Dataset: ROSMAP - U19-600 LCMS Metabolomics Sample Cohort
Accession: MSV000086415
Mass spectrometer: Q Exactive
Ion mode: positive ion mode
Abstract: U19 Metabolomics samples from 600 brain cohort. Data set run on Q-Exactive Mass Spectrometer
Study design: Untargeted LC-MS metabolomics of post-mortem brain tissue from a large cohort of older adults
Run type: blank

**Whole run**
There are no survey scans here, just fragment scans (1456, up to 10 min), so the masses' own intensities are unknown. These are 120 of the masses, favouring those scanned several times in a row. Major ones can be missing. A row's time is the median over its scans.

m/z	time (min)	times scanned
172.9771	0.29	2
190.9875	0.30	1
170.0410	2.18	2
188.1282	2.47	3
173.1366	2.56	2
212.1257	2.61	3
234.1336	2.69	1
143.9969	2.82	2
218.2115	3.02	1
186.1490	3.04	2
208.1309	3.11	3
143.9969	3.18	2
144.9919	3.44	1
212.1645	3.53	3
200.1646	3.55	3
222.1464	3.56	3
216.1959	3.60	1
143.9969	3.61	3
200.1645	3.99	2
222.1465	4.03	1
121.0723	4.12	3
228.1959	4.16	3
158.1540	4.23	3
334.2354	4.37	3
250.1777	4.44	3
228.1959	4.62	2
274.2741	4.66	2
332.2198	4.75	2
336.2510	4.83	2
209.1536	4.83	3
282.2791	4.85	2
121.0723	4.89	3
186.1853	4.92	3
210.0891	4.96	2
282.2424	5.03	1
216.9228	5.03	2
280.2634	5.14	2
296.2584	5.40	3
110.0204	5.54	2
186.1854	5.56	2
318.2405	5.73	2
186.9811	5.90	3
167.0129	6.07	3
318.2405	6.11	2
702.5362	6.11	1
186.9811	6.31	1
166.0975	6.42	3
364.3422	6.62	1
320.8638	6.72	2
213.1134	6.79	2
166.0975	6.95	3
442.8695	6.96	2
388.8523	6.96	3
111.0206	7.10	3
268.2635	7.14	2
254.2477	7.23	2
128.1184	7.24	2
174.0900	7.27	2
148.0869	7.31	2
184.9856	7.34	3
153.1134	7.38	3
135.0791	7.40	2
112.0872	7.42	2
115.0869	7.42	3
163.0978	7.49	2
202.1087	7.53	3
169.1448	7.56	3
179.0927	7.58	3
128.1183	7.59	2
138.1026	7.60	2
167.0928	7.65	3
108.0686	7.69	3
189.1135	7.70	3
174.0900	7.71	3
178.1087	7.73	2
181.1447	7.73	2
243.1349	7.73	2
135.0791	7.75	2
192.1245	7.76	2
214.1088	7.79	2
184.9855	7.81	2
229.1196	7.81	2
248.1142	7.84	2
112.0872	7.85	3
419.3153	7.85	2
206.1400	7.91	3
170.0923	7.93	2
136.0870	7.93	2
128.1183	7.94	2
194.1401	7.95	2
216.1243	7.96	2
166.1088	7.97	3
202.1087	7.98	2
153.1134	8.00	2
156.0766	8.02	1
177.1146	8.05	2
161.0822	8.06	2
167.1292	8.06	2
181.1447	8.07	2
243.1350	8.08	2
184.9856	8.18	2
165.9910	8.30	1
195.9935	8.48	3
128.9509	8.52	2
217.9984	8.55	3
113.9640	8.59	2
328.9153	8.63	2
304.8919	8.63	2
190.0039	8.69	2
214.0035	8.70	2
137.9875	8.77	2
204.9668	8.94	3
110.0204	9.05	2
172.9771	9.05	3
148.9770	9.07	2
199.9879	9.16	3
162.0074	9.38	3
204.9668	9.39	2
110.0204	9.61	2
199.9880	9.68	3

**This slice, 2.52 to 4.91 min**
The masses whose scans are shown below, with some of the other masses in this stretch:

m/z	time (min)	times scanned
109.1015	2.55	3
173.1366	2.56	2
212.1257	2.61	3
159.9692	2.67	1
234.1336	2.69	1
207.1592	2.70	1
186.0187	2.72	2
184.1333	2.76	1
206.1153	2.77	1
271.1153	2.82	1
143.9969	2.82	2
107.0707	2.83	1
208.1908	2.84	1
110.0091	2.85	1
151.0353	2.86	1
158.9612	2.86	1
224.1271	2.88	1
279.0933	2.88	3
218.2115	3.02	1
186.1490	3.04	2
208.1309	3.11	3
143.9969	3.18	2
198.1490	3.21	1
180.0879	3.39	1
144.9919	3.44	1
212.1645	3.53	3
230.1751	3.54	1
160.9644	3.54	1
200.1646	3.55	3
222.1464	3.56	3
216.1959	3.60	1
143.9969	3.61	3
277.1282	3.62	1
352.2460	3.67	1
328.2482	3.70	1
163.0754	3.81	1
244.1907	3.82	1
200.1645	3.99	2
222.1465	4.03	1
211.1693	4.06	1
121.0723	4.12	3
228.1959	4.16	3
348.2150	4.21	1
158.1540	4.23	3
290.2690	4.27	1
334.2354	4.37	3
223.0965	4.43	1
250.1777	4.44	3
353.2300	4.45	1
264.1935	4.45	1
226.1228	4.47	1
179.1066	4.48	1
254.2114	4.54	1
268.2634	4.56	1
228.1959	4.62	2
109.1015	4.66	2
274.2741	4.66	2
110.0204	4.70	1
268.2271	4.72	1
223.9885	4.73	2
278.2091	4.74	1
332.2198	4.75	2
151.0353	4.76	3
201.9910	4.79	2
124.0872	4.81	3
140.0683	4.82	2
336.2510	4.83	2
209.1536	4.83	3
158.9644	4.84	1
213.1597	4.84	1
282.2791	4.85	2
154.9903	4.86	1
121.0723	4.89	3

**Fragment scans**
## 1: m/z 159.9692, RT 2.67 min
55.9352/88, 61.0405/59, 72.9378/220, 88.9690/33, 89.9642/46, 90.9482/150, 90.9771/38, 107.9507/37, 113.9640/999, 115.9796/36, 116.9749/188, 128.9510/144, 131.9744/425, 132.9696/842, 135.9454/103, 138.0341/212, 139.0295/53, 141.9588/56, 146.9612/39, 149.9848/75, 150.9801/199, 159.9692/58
Likely inorganic or metal-containing ion.

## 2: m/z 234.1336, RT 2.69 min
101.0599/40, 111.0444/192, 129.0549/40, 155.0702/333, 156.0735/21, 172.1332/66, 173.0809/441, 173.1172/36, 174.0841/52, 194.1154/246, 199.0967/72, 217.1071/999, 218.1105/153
[M+NH4]+ of C10H16O5; a weak lead is Lactone G (AA-DEG), O=C1CCCCC(=O)OCCOCCO1 or something close to it.
Peaks: m/z 217.1071 C10H17O5+ (loss of NH3) | m/z 199.0967 C10H15O4+ (loss of H2O + NH3) | m/z 173.0809 C8H13O4+ (loss of C2H7NO) | m/z 172.1332 C9H18NO2+ (loss of CH2O3) | m/z 155.0702 C8H11O3+ | m/z 129.0549 C6H9O3+ | m/z 111.0444 C6H7O2+
Possible structures for C10H16O5 [M+NH4]+ (probability): Lactone G (AA-DEG), O=C1CCCCC(=O)OCCOCCO1 37% | other 63%

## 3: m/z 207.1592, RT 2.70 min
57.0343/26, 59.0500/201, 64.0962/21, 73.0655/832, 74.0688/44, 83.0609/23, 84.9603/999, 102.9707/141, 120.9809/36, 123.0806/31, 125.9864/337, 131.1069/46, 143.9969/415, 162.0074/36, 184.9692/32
Likely formula C10H22O4 ([M+H]+, ion C10H23O4+). Much of the strong signal is not assigned to this ion.

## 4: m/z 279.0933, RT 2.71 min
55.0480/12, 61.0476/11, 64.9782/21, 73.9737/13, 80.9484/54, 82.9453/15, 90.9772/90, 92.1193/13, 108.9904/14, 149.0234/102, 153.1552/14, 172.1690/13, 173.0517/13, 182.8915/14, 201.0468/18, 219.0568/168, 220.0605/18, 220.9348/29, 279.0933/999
Composition C18H16OP+; not identified further. This scan alone may not settle the call.

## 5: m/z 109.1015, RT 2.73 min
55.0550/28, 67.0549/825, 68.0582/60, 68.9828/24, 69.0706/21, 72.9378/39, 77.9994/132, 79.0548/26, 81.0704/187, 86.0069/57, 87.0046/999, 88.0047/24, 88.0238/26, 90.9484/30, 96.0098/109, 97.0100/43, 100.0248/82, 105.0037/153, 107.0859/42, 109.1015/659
Composition C8H13+; not identified further. This scan alone may not settle the call.

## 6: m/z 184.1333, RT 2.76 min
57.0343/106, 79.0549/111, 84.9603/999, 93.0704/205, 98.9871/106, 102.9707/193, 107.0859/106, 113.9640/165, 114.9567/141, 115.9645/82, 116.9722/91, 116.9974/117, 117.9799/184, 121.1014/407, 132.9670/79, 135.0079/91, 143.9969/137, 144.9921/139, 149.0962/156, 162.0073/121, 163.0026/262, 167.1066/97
Likely formula C10H14O2 ([M+NH4]+, ion C10H18NO2+). Much of the strong signal is not assigned to this ion.

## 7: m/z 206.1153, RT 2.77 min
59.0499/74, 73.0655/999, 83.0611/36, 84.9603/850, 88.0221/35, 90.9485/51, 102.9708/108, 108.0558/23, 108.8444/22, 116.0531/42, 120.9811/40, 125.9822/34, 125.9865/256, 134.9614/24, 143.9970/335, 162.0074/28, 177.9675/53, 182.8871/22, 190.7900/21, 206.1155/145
Composition C10H17NNaO2+; not identified further. Another ion of the same compound would help confirm this. Much of the strong signal is not assigned to this ion.

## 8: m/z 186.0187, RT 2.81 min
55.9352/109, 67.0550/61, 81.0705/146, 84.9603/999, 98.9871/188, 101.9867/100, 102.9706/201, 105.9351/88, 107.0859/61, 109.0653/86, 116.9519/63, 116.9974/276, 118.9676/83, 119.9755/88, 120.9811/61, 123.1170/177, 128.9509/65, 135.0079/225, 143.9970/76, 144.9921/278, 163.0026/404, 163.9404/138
Likely inorganic or metal-containing ion. This scan alone may not settle the call.

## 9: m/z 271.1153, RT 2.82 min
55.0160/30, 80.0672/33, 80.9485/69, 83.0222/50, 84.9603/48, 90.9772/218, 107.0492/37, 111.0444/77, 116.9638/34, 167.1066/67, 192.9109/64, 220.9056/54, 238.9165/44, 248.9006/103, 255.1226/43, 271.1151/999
Composition C11H20NaO6+; not identified further. Another ion of the same compound would help confirm this.

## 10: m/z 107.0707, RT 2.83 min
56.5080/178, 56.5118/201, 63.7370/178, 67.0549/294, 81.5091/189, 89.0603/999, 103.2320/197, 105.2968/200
Tentative composition C4H11O3+. This scan alone may not settle the call. Much of the strong signal is not assigned to this ion.

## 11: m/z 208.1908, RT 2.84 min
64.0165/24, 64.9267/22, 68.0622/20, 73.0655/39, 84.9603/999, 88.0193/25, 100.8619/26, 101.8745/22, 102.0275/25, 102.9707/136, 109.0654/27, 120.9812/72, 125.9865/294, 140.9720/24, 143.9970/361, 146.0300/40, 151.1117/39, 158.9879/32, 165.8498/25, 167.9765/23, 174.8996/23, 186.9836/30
Tentative composition C10H26NO3+. Another ion of the same compound would help confirm this. Much of the strong signal is not assigned to this ion.

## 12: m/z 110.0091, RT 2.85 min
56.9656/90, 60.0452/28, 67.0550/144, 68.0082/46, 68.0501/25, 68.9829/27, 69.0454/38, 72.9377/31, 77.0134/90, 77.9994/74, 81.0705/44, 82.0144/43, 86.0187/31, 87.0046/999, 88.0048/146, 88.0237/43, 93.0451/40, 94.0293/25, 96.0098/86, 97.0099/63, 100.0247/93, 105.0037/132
Reads as magnesium adduct ion (MgC3H4NO2+). This scan alone may not settle the call.

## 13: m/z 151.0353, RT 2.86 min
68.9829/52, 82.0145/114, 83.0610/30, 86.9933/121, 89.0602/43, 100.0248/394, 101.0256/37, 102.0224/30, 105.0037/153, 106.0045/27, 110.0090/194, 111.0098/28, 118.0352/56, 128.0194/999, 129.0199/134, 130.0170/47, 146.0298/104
Reads as magnesium adduct ion (MgC5H7N2O2+).

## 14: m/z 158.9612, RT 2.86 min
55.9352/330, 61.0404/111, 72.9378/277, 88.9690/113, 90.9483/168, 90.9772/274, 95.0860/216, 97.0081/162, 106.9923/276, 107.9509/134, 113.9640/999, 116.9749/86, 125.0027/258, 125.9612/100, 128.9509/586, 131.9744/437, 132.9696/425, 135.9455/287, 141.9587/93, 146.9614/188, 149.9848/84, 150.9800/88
Likely inorganic or metal-containing ion.

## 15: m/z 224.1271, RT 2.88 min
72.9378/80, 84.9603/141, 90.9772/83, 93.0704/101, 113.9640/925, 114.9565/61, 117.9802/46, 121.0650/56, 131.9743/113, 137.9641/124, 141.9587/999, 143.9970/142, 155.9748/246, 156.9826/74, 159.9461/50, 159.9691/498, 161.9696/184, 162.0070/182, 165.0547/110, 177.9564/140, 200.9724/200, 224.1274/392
Precursor loses C3H9N to 165.0547. Small ions: 121.0650 C8H9O+, 93.0704 C7H9+. Formula: undetermined. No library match.

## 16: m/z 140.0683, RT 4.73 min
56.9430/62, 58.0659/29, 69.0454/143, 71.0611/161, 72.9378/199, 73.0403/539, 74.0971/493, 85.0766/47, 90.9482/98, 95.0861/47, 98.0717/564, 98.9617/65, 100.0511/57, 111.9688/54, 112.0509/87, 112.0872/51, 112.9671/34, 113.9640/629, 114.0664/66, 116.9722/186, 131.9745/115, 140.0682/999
Small ions: 112.0509 C4H6N3O+, 100.0511 C3H6N3O+, 98.0717 C4H8N3+, 73.0403 C2H5N2O+, 71.0611 C3H7N2+, 69.0454 C3H5N2+. Formula: undetermined. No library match.

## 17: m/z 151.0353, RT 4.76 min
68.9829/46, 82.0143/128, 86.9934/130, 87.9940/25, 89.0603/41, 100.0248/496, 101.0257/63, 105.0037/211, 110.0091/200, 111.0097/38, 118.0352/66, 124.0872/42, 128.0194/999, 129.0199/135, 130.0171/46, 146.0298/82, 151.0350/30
Reads as magnesium adduct ion (MgC5H7N2O2+).

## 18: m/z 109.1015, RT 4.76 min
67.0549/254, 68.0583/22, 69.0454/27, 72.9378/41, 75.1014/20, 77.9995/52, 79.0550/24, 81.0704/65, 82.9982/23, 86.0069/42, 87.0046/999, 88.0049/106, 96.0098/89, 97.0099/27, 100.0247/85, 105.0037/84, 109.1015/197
Composition C8H13+; not identified further. May be an in-source fragment. Much of the strong signal is not assigned to this ion.

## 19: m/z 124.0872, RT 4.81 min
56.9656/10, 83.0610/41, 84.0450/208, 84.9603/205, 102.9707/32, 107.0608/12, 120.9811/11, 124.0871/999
Tentative composition C6H10N3+. This scan alone may not settle the call.

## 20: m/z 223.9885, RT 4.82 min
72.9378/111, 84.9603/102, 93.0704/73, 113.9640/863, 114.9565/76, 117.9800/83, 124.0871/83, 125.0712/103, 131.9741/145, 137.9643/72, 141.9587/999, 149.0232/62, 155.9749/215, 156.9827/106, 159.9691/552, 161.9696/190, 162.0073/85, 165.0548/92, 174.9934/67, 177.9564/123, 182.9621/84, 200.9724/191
Likely inorganic or metal-containing ion.

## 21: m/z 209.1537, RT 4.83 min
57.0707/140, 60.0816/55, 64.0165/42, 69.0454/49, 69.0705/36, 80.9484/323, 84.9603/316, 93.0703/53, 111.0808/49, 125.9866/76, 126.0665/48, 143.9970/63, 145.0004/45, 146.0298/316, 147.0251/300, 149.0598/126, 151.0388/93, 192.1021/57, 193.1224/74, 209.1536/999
Composition C13H21O2+; not identified further. This scan alone may not settle the call. Much of the strong signal is not assigned to this ion.

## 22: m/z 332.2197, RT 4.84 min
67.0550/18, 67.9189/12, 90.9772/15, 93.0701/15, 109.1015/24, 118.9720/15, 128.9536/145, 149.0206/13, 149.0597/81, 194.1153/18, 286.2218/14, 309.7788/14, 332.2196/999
Tentative composition C18H31NNaO3+. This scan alone may not settle the call.

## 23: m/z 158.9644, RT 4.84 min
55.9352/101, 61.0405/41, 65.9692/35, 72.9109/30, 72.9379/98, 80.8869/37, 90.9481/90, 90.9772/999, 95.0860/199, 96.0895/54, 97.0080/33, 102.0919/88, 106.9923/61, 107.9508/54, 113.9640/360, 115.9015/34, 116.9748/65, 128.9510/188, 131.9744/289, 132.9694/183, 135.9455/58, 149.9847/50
Likely salt cluster ion.

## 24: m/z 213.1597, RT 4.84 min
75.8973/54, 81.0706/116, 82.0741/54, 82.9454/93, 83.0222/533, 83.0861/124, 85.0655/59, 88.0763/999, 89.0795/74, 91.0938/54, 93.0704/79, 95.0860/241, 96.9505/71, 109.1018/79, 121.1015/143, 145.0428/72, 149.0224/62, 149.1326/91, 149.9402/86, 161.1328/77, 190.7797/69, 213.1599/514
[M+H]+ of C11H20N2O2; best candidate, uncertain: N-cyclohexylmorpholine-4-carboxamide, O=C(NC1CCCCC1)N1CCOCC1.
Peaks: m/z 213.1599 C11H21N2O2+ (precursor) | m/z 121.1015 C9H13+ (loss of C2H8N2O2) | m/z 109.1018 C8H13+ | m/z 95.0860 C7H11+ | m/z 93.0704 C7H9+ | m/z 88.0763 C4H10NO+ | m/z 85.0655 C5H9O+ | m/z 83.0861 C6H11+ | m/z 81.0706 C6H9+
Possible structures for C11H20N2O2 [M+H]+ (probability): N-cyclohexylmorpholine-4-carboxamide, O=C(NC1CCCCC1)N1CCOCC1 50% | other 50%

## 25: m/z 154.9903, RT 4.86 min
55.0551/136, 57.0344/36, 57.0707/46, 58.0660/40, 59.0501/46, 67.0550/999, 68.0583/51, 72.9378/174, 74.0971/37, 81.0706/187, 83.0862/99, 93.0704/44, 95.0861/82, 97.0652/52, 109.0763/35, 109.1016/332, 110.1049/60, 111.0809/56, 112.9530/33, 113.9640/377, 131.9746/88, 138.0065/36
Reads as iron adduct ion (FeC4H7N2O+).

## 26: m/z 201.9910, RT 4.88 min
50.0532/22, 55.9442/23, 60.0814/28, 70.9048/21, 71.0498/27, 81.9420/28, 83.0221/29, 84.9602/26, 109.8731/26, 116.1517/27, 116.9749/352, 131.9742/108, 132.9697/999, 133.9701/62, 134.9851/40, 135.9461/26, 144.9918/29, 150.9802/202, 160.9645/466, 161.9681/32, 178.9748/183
Likely inorganic or metal-containing ion.

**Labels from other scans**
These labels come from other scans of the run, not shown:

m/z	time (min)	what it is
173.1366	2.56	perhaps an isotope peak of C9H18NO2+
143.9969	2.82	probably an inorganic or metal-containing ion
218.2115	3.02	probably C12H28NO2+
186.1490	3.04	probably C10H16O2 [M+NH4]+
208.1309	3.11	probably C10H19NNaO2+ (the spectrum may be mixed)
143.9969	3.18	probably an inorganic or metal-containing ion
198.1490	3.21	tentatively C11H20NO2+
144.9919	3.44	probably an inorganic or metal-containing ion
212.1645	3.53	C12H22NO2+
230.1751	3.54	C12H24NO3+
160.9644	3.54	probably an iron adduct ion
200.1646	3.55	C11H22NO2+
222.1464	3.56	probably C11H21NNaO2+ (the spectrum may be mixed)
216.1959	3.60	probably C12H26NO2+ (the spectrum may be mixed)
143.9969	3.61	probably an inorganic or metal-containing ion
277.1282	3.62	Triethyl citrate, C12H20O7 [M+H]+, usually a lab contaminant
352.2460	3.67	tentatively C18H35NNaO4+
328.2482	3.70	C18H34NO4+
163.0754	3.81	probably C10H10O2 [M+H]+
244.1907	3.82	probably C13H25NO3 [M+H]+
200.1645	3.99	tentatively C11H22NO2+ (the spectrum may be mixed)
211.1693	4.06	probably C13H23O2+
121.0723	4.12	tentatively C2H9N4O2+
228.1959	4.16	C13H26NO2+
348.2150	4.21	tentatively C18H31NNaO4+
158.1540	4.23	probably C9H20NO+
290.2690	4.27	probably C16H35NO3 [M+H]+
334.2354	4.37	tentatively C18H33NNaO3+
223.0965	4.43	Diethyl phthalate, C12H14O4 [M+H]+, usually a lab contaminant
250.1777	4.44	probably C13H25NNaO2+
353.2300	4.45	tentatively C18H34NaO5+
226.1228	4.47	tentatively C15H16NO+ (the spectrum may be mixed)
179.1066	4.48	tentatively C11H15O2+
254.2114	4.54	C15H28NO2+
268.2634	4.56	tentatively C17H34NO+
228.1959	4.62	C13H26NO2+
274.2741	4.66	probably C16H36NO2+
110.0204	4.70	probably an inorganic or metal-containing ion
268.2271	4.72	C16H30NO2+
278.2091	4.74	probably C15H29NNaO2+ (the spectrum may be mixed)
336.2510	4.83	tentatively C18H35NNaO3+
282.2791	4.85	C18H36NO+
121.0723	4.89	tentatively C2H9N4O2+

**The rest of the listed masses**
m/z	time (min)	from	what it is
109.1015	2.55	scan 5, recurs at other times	probably C8H13+ (perhaps background, or a peak's tail)
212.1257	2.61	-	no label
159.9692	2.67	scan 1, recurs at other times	probably an inorganic or metal-containing ion (perhaps background, or a peak's tail)
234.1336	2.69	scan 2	tentatively Lactone G (AA-DEG) or an isomer, C10H16O5 [M+NH4]+, usually a lab contaminant
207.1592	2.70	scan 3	probably C10H22O4 [M+H]+ (the spectrum may be mixed)
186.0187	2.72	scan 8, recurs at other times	probably an inorganic or metal-containing ion (perhaps background, or a peak's tail)
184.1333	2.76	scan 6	probably C10H14O2 [M+NH4]+ (the spectrum may be mixed)
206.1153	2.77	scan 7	probably C10H17NNaO2+ (the spectrum may be mixed)
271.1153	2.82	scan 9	probably C11H20NaO6+
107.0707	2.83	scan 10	tentatively C4H11O3+ (the spectrum may be mixed)
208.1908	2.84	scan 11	tentatively C10H26NO3+ (the spectrum may be mixed)
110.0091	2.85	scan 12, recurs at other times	probably a magnesium adduct ion (perhaps background, or a peak's tail)
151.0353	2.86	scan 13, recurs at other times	probably a magnesium adduct ion (perhaps background, or a peak's tail)
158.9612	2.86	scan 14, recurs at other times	probably an inorganic or metal-containing ion (perhaps background, or a peak's tail)
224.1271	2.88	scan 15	no label
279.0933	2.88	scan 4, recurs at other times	probably C18H16OP+ (perhaps background, or a peak's tail)
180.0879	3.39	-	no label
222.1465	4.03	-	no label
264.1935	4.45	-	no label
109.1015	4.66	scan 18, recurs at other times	probably C8H13+ (the spectrum may be mixed) (perhaps background, or a peak's tail)
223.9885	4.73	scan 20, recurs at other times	probably an inorganic or metal-containing ion (perhaps background, or a peak's tail)
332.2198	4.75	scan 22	tentatively C18H31NNaO3+
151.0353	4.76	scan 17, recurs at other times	probably a magnesium adduct ion (perhaps background, or a peak's tail)
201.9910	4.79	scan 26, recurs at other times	probably an inorganic or metal-containing ion (perhaps background, or a peak's tail)
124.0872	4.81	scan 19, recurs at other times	tentatively C6H10N3+ (perhaps background, or a peak's tail)
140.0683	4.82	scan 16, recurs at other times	no label (perhaps background, or a peak's tail)
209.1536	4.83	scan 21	probably C13H21O2+ (the spectrum may be mixed)
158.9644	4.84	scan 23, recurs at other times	probably a salt cluster ion (perhaps background, or a peak's tail)
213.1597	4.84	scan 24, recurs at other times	tentatively N-cyclohexylmorpholine-4-carboxamide, C11H20N2O2 [M+H]+, usually a lab contaminant (perhaps background, or a peak's tail)
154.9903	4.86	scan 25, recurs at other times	probably an iron adduct ion (perhaps background, or a peak's tail)